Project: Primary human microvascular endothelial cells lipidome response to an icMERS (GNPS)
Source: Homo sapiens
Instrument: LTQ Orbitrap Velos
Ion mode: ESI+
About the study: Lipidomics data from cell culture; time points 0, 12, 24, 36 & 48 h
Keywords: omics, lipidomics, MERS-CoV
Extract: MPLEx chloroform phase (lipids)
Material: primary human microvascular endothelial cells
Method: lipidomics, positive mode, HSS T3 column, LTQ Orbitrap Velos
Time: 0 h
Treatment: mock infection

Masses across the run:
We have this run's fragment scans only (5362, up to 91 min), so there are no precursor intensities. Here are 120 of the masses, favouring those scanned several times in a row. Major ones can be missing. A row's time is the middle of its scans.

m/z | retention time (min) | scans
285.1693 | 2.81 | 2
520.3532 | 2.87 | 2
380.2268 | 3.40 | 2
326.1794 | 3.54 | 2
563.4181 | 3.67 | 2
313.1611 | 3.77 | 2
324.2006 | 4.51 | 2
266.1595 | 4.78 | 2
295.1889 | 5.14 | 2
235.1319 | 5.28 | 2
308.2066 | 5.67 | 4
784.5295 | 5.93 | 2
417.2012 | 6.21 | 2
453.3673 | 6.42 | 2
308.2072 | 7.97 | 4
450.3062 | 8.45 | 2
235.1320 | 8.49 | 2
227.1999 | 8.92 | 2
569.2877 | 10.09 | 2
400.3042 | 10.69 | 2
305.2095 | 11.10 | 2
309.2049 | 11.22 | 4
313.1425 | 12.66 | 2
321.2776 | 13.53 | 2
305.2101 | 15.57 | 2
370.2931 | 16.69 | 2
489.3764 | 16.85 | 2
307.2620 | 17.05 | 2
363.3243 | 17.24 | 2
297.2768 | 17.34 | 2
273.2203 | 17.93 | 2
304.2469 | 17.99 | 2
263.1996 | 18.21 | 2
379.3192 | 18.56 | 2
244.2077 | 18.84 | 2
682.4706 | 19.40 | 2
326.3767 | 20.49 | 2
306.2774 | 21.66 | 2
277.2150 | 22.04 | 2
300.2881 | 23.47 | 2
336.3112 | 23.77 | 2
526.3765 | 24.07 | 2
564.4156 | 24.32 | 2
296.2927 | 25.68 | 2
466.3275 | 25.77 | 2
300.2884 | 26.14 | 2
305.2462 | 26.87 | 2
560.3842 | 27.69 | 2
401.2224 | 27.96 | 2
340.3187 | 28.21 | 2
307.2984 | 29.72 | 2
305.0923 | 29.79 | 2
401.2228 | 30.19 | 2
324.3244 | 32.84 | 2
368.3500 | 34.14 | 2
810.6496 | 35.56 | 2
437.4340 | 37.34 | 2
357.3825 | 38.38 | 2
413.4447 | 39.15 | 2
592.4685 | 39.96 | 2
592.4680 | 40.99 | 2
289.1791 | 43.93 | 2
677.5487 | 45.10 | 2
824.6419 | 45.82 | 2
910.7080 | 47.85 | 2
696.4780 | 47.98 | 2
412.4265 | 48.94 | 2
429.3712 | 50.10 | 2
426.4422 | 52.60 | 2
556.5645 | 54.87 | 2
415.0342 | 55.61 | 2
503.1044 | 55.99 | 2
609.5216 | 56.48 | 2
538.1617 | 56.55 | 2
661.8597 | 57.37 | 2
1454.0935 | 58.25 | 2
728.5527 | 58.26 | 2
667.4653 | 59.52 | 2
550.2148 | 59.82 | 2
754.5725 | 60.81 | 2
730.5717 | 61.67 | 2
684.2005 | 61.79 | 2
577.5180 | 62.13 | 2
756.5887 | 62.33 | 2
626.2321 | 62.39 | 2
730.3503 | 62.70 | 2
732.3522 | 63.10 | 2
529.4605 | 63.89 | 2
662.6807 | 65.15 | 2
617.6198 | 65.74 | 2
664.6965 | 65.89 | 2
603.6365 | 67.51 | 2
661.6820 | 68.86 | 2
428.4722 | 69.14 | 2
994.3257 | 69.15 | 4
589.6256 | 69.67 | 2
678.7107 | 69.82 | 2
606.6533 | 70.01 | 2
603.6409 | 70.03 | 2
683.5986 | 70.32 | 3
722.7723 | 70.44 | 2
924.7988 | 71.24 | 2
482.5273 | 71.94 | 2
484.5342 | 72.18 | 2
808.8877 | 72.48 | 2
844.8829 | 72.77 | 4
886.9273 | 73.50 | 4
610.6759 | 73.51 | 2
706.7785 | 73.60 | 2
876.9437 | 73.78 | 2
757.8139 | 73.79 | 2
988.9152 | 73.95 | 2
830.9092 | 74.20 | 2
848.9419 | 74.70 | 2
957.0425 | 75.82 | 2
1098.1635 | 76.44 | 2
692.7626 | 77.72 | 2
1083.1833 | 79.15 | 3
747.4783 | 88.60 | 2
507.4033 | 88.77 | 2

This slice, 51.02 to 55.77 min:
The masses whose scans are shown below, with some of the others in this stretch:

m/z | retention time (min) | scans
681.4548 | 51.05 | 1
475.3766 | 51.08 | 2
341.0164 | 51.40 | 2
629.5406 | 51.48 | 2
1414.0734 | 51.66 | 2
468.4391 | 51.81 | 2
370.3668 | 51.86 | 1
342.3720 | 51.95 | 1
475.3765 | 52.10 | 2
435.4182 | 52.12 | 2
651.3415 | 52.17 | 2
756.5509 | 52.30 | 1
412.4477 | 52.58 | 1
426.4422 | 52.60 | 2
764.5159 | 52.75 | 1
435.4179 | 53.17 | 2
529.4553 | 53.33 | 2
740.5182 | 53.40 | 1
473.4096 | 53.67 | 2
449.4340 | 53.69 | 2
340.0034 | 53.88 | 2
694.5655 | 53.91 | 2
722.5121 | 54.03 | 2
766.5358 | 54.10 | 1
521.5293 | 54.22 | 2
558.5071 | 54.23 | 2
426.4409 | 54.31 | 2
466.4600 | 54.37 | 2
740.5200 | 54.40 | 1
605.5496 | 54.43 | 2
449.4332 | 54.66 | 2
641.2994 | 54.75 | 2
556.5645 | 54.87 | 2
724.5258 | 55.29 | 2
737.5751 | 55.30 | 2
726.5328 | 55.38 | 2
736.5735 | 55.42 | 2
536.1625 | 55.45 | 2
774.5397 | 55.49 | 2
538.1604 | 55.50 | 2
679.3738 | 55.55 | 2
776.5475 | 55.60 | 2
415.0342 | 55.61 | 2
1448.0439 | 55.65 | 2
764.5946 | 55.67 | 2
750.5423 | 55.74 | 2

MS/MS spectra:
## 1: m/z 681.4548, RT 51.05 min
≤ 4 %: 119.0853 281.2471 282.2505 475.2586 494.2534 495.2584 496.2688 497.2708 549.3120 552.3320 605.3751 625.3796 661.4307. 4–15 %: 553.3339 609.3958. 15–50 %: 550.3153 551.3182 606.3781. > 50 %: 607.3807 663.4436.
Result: Losses from the precursor: H2O to 663.4436. Tentative formulas, best first: C38H65O10+, score 0.89. Top candidate: [M+H]+ of C38H64O10. Assuming C38H65O10+: fragments: 663.4436 C38H63O9+, 609.3958 C34H57O9+, 607.3807 C34H55O9+, 553.3339 C30H49O9+, 551.3182 C30H47O9+.

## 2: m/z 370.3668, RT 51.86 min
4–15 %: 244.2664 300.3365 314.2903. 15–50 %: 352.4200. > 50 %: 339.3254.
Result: Ion formula C23H48NO2+; adduct and structure open.
Assigned peaks:
339.3254: C22H43O2+ (loss of CH5N)

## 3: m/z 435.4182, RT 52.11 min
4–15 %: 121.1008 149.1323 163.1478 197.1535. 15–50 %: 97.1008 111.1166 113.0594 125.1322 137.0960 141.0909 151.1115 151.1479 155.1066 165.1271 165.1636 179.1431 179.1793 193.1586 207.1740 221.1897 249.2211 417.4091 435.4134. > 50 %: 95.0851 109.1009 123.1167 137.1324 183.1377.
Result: Ion formula C29H55O2+; adduct and structure open.
Assigned peaks:
95.0851: C7H11+
97.1008: C7H13+
109.1009: C8H13+
111.1166: C8H15+
113.0594: C6H9O2+
121.1008: C9H13+
123.1167: C9H15+
125.1322: C9H17+
137.0960: C9H13O+
137.1324: C10H17+
141.0909: C8H13O2+
149.1323: C11H17+
151.1115: C10H15O+
151.1479: C11H19+
155.1066: C9H15O2+
163.1478: C12H19+
165.1271: C11H17O+
165.1636: C12H21+
179.1431: C12H19O+
179.1793: C13H23+
183.1377: C11H19O2+
193.1586: C13H21O+
197.1535: C12H21O2+
207.1740: C14H23O+
221.1897: C15H25O+
249.2211: C17H29O+
417.4091: C29H53O+ (loss of H2O)

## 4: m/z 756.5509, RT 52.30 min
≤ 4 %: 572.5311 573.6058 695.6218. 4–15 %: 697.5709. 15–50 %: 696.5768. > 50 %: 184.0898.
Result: Best ion formula, uncertain: C42H79NO8P+. This scan alone may not settle the call.

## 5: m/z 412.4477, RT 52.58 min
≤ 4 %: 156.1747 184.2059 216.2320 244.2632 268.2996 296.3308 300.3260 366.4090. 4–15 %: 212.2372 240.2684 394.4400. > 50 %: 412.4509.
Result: Ion C27H58NO+, likely [M+H]+ of C27H57NO; structure open. Likely class: Organonitrogen compounds.
Assigned peaks:
156.1747: C10H22N+
184.2059: C12H26N+
212.2372: C14H30N+
216.2320: C13H30NO+
240.2684: C16H34N+
244.2632: C15H34NO+
268.2996: C18H38N+
296.3308: C20H42N+
300.3260: C19H42NO+
366.4090: C25H52N+ (loss of C2H6O)
394.4400: C27H56N+ (loss of H2O)
412.4509: C27H58NO+ precursor

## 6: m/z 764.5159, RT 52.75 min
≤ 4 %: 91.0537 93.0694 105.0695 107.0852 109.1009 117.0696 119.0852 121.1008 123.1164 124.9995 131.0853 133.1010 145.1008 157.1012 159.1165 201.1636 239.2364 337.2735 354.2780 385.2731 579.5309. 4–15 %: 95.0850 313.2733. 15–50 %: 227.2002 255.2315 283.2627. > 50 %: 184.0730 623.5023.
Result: Precursor ion composition C43H75NO8P+; no structure assigned.
Assigned peaks:
95.0850: C7H11+
184.0730: C5H15NO4P+
227.2002: C14H27O2+
255.2315: C16H31O2+
283.2627: C18H35O2+
313.2733: C19H37O3+
623.5023: C41H67O4+

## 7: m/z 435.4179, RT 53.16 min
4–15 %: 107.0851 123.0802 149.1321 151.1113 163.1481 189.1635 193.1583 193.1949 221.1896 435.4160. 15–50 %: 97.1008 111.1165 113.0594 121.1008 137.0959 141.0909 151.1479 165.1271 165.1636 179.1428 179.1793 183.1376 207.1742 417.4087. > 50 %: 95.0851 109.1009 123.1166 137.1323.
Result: Ion formula C29H55O2+; adduct and structure open.
Assigned peaks:
95.0851: C7H11+
97.1008: C7H13+
107.0851: C8H11+
109.1009: C8H13+
111.1165: C8H15+
113.0594: C6H9O2+
121.1008: C9H13+
123.0802: C8H11O+
123.1166: C9H15+
137.0959: C9H13O+
137.1323: C10H17+
141.0909: C8H13O2+
149.1321: C11H17+
151.1113: C10H15O+
151.1479: C11H19+
163.1481: C12H19+
165.1271: C11H17O+
165.1636: C12H21+
179.1428: C12H19O+
179.1793: C13H23+
183.1376: C11H19O2+
189.1635: C14H21+
193.1583: C13H21O+
193.1949: C14H25+
207.1742: C14H23O+
221.1896: C15H25O+
417.4087: C29H53O+ (loss of H2O)
435.4160: C29H55O2+ precursor

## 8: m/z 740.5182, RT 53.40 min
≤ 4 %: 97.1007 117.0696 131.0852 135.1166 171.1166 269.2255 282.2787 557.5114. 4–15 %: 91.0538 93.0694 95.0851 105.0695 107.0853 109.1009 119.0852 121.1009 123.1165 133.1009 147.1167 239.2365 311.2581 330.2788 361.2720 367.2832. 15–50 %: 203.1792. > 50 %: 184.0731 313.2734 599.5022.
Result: Ion formula C41H75NO8P+; adduct and structure open. Likely class: Glycerophospholipids.
Assigned peaks:
91.0538: C7H7+
93.0694: C7H9+
95.0851: C7H11+
105.0695: C8H9+
107.0853: C8H11+
109.1009: C8H13+
119.0852: C9H11+
121.1009: C9H13+
123.1165: C9H15+
133.1009: C10H13+
147.1167: C11H15+
184.0731: C5H15NO4P+
203.1792: C15H23+
239.2365: C16H31O+
311.2581: C19H35O3+
313.2734: C19H37O3+
330.2788: C22H36NO+
361.2720: C23H37O3+
367.2832: C22H39O4+
599.5022: C39H67O4+

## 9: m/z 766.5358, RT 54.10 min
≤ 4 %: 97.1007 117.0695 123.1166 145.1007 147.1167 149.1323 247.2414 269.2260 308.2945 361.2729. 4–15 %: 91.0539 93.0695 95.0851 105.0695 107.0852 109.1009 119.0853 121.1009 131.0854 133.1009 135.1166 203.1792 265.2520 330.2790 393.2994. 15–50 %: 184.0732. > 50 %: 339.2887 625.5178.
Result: Ion formula C43H77NO8P+; adduct and structure open. Likely class: Glycerophospholipids.
Assigned peaks:
91.0539: C7H7+
93.0695: C7H9+
95.0851: C7H11+
105.0695: C8H9+
107.0852: C8H11+
109.1009: C8H13+
119.0853: C9H11+
121.1009: C9H13+
131.0854: C10H11+
133.1009: C10H13+
135.1166: C10H15+
184.0732: C5H15NO4P+
203.1792: C15H23+
265.2520: C18H33O+
330.2790: C22H36NO+
339.2887: C21H39O3+
393.2994: C24H41O4+
625.5178: C41H69O4+

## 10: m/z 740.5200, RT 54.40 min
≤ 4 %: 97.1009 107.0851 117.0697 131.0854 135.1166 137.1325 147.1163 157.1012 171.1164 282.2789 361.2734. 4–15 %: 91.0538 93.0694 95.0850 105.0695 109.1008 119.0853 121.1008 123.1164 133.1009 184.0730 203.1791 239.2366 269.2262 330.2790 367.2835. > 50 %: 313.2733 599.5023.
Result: Ion formula C41H75NO8P+; adduct and structure open. Likely class: Glycerophospholipids.
Assigned peaks:
91.0538: C7H7+
93.0694: C7H9+
95.0850: C7H11+
105.0695: C8H9+
109.1008: C8H13+
119.0853: C9H11+
121.1008: C9H13+
123.1164: C9H15+
133.1009: C10H13+
184.0730: C5H15NO4P+
203.1791: C15H23+
239.2366: C16H31O+
269.2262: C20H29+
313.2733: C19H37O3+
330.2790: C22H36NO+
367.2835: C22H39O4+
599.5023: C39H67O4+

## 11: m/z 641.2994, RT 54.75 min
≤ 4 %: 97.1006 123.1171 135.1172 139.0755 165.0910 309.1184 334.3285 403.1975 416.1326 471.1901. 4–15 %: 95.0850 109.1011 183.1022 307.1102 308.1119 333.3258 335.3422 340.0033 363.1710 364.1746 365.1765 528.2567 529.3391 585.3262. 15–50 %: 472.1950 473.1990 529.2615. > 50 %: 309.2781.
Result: By mass alone: 109.1011 C8H13+, 95.0850 C7H11+.

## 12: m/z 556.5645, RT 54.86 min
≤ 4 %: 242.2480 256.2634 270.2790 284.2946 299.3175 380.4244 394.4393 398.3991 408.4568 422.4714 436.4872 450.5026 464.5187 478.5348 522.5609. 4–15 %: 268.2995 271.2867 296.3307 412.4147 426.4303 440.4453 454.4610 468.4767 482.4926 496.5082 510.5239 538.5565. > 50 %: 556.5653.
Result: Ion C35H74NO3+, likely [M+H]+ of C35H73NO3; structure open.
Assigned peaks:
242.2480: C15H32NO+
256.2634: C16H34NO+
268.2995: C18H38N+
270.2790: C17H36NO+
284.2946: C18H38NO+
296.3307: C20H42N+
380.4244: C26H54N+
394.4393: C27H56N+
398.3991: C25H52NO2+
408.4568: C28H58N+
412.4147: C26H54NO2+
422.4714: C29H60N+
426.4303: C27H56NO2+
436.4872: C30H62N+
440.4453: C28H58NO2+
450.5026: C31H64N+
454.4610: C29H60NO2+
464.5187: C32H66N+ (loss of C3H8O3)
468.4767: C30H62NO2+ (loss of C5H12O)
478.5348: C33H68N+ (loss of C2H6O3)
482.4926: C31H64NO2+ (loss of C4H10O)
496.5082: C32H66NO2+ (loss of C3H8O)
510.5239: C33H68NO2+ (loss of C2H6O)
538.5565: C35H72NO2+ (loss of H2O)
556.5653: C35H74NO3+ precursor

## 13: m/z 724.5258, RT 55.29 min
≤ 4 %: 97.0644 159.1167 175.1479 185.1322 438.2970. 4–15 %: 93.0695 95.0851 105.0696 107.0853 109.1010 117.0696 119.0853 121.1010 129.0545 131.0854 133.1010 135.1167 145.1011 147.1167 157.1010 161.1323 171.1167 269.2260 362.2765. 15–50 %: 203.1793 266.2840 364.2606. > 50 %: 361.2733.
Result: Ion formula C41H75NO7P+; adduct and structure open. Likely class: Glycerophospholipids.
Assigned peaks:
93.0695: C7H9+
95.0851: C7H11+
105.0696: C8H9+
107.0853: C8H11+
109.1010: C8H13+
117.0696: C9H9+
119.0853: C9H11+
121.1010: C9H13+
129.0545: C6H9O3+
131.0854: C10H11+
133.1010: C10H13+
135.1167: C10H15+
145.1011: C11H13+
147.1167: C11H15+
157.1010: C12H13+
161.1323: C12H17+
171.1167: C13H15+
203.1793: C15H23+
266.2840: C18H36N+
269.2260: C20H29+
361.2733: C23H37O3+

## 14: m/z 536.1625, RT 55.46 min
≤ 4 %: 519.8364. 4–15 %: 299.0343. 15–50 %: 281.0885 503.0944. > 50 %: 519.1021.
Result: Likely siloxane background ion. This scan alone may not settle the call.

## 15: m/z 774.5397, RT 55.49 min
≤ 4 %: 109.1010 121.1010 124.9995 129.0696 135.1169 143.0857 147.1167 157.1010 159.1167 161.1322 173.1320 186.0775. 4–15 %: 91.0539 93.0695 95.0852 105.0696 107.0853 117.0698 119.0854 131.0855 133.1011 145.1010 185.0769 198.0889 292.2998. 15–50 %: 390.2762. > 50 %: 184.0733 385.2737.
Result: Ion formula C45H77NO7P+; adduct and structure open.
Assigned peaks:
91.0539: C7H7+
93.0695: C7H9+
95.0852: C7H11+
105.0696: C8H9+
107.0853: C8H11+
117.0698: C9H9+
119.0854: C9H11+
131.0855: C10H11+
133.1011: C10H13+
145.1010: C11H13+
184.0733: C5H15NO4P+
198.0889: C6H17NO4P+
292.2998: C20H38N+
385.2737: C25H37O3+

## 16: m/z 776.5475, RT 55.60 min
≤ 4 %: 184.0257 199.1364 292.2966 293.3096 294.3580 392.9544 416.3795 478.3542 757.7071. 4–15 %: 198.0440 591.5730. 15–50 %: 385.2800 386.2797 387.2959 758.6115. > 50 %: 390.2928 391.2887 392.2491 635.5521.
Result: Best ion formula, uncertain: C45H77NO7P+. What was isolated is the M+2 isotope of that ion.

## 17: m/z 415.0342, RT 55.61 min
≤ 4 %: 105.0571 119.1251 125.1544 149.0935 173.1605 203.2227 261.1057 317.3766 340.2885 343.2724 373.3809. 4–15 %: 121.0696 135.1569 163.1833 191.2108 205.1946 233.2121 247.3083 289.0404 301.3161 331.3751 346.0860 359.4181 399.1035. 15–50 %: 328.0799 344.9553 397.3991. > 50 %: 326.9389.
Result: Likely inorganic or metal-containing ion. This scan alone may not settle the call.

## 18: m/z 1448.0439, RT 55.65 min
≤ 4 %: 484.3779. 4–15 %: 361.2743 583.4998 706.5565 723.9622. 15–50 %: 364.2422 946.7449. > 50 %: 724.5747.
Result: Best ion formula, uncertain: C82H149N2O14P2+. This ion alone may not settle the call. Some main peaks are unassigned, so the spectrum may be mixed.

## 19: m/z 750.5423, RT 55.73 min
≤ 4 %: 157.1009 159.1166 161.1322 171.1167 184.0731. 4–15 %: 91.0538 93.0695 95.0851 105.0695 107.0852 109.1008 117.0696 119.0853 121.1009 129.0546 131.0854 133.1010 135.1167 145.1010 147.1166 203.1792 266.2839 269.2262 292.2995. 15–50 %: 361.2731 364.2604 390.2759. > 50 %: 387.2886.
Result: Ion formula C43H77NO7P+; adduct and structure open. Likely class: Glycerophospholipids.
Assigned peaks:
91.0538: C7H7+
93.0695: C7H9+
95.0851: C7H11+
105.0695: C8H9+
107.0852: C8H11+
109.1008: C8H13+
117.0696: C9H9+
119.0853: C9H11+
121.1009: C9H13+
129.0546: C6H9O3+
131.0854: C10H11+
133.1010: C10H13+
135.1167: C10H15+
145.1010: C11H13+
147.1166: C11H15+
203.1792: C15H23+
266.2839: C18H36N+
269.2262: C20H29+
292.2995: C20H38N+
361.2731: C23H37O3+
364.2604: C18H39NO4P+
387.2886: C25H39O3+
390.2759: C20H41NO4P+

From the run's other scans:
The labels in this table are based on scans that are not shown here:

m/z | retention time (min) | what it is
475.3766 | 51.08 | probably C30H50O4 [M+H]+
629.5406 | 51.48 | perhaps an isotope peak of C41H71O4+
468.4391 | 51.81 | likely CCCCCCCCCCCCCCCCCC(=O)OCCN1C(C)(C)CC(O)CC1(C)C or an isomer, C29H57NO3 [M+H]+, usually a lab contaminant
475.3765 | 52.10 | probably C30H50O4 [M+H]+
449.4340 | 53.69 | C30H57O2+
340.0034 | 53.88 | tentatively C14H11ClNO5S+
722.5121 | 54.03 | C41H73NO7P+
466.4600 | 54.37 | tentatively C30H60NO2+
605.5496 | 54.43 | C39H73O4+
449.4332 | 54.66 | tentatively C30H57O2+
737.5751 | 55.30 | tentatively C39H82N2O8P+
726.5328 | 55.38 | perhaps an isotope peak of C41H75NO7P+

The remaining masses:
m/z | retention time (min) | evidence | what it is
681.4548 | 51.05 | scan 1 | not assigned
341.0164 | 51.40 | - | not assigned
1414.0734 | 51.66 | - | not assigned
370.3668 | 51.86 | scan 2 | C23H48NO2+
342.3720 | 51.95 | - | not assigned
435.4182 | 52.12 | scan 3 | C29H55O2+
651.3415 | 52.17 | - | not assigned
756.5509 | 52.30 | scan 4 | tentatively C42H79NO8P+
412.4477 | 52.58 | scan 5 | probably C27H57NO [M+H]+
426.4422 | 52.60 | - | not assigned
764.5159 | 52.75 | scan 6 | C43H75NO8P+
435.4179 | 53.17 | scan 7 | C29H55O2+
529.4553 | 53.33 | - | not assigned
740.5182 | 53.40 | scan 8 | C41H75NO8P+
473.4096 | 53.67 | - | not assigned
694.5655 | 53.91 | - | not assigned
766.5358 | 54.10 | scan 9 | C43H77NO8P+
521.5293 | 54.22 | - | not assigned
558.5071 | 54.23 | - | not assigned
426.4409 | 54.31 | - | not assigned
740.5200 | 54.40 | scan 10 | C41H75NO8P+
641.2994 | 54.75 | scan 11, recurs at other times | not assigned (perhaps background, or a peak's tail)
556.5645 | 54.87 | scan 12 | probably C35H73NO3 [M+H]+
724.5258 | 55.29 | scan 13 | C41H75NO7P+
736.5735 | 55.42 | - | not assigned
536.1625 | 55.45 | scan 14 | probably a siloxane background ion
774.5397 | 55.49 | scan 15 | C45H77NO7P+
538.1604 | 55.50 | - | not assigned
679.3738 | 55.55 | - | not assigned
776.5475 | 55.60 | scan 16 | perhaps an isotope peak of C45H77NO7P+
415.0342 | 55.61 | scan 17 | probably an inorganic or metal-containing ion
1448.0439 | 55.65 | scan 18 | tentatively C82H149N2O14P2+ (the spectrum may be mixed)
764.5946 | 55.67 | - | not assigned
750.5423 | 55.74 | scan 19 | C43H77NO7P+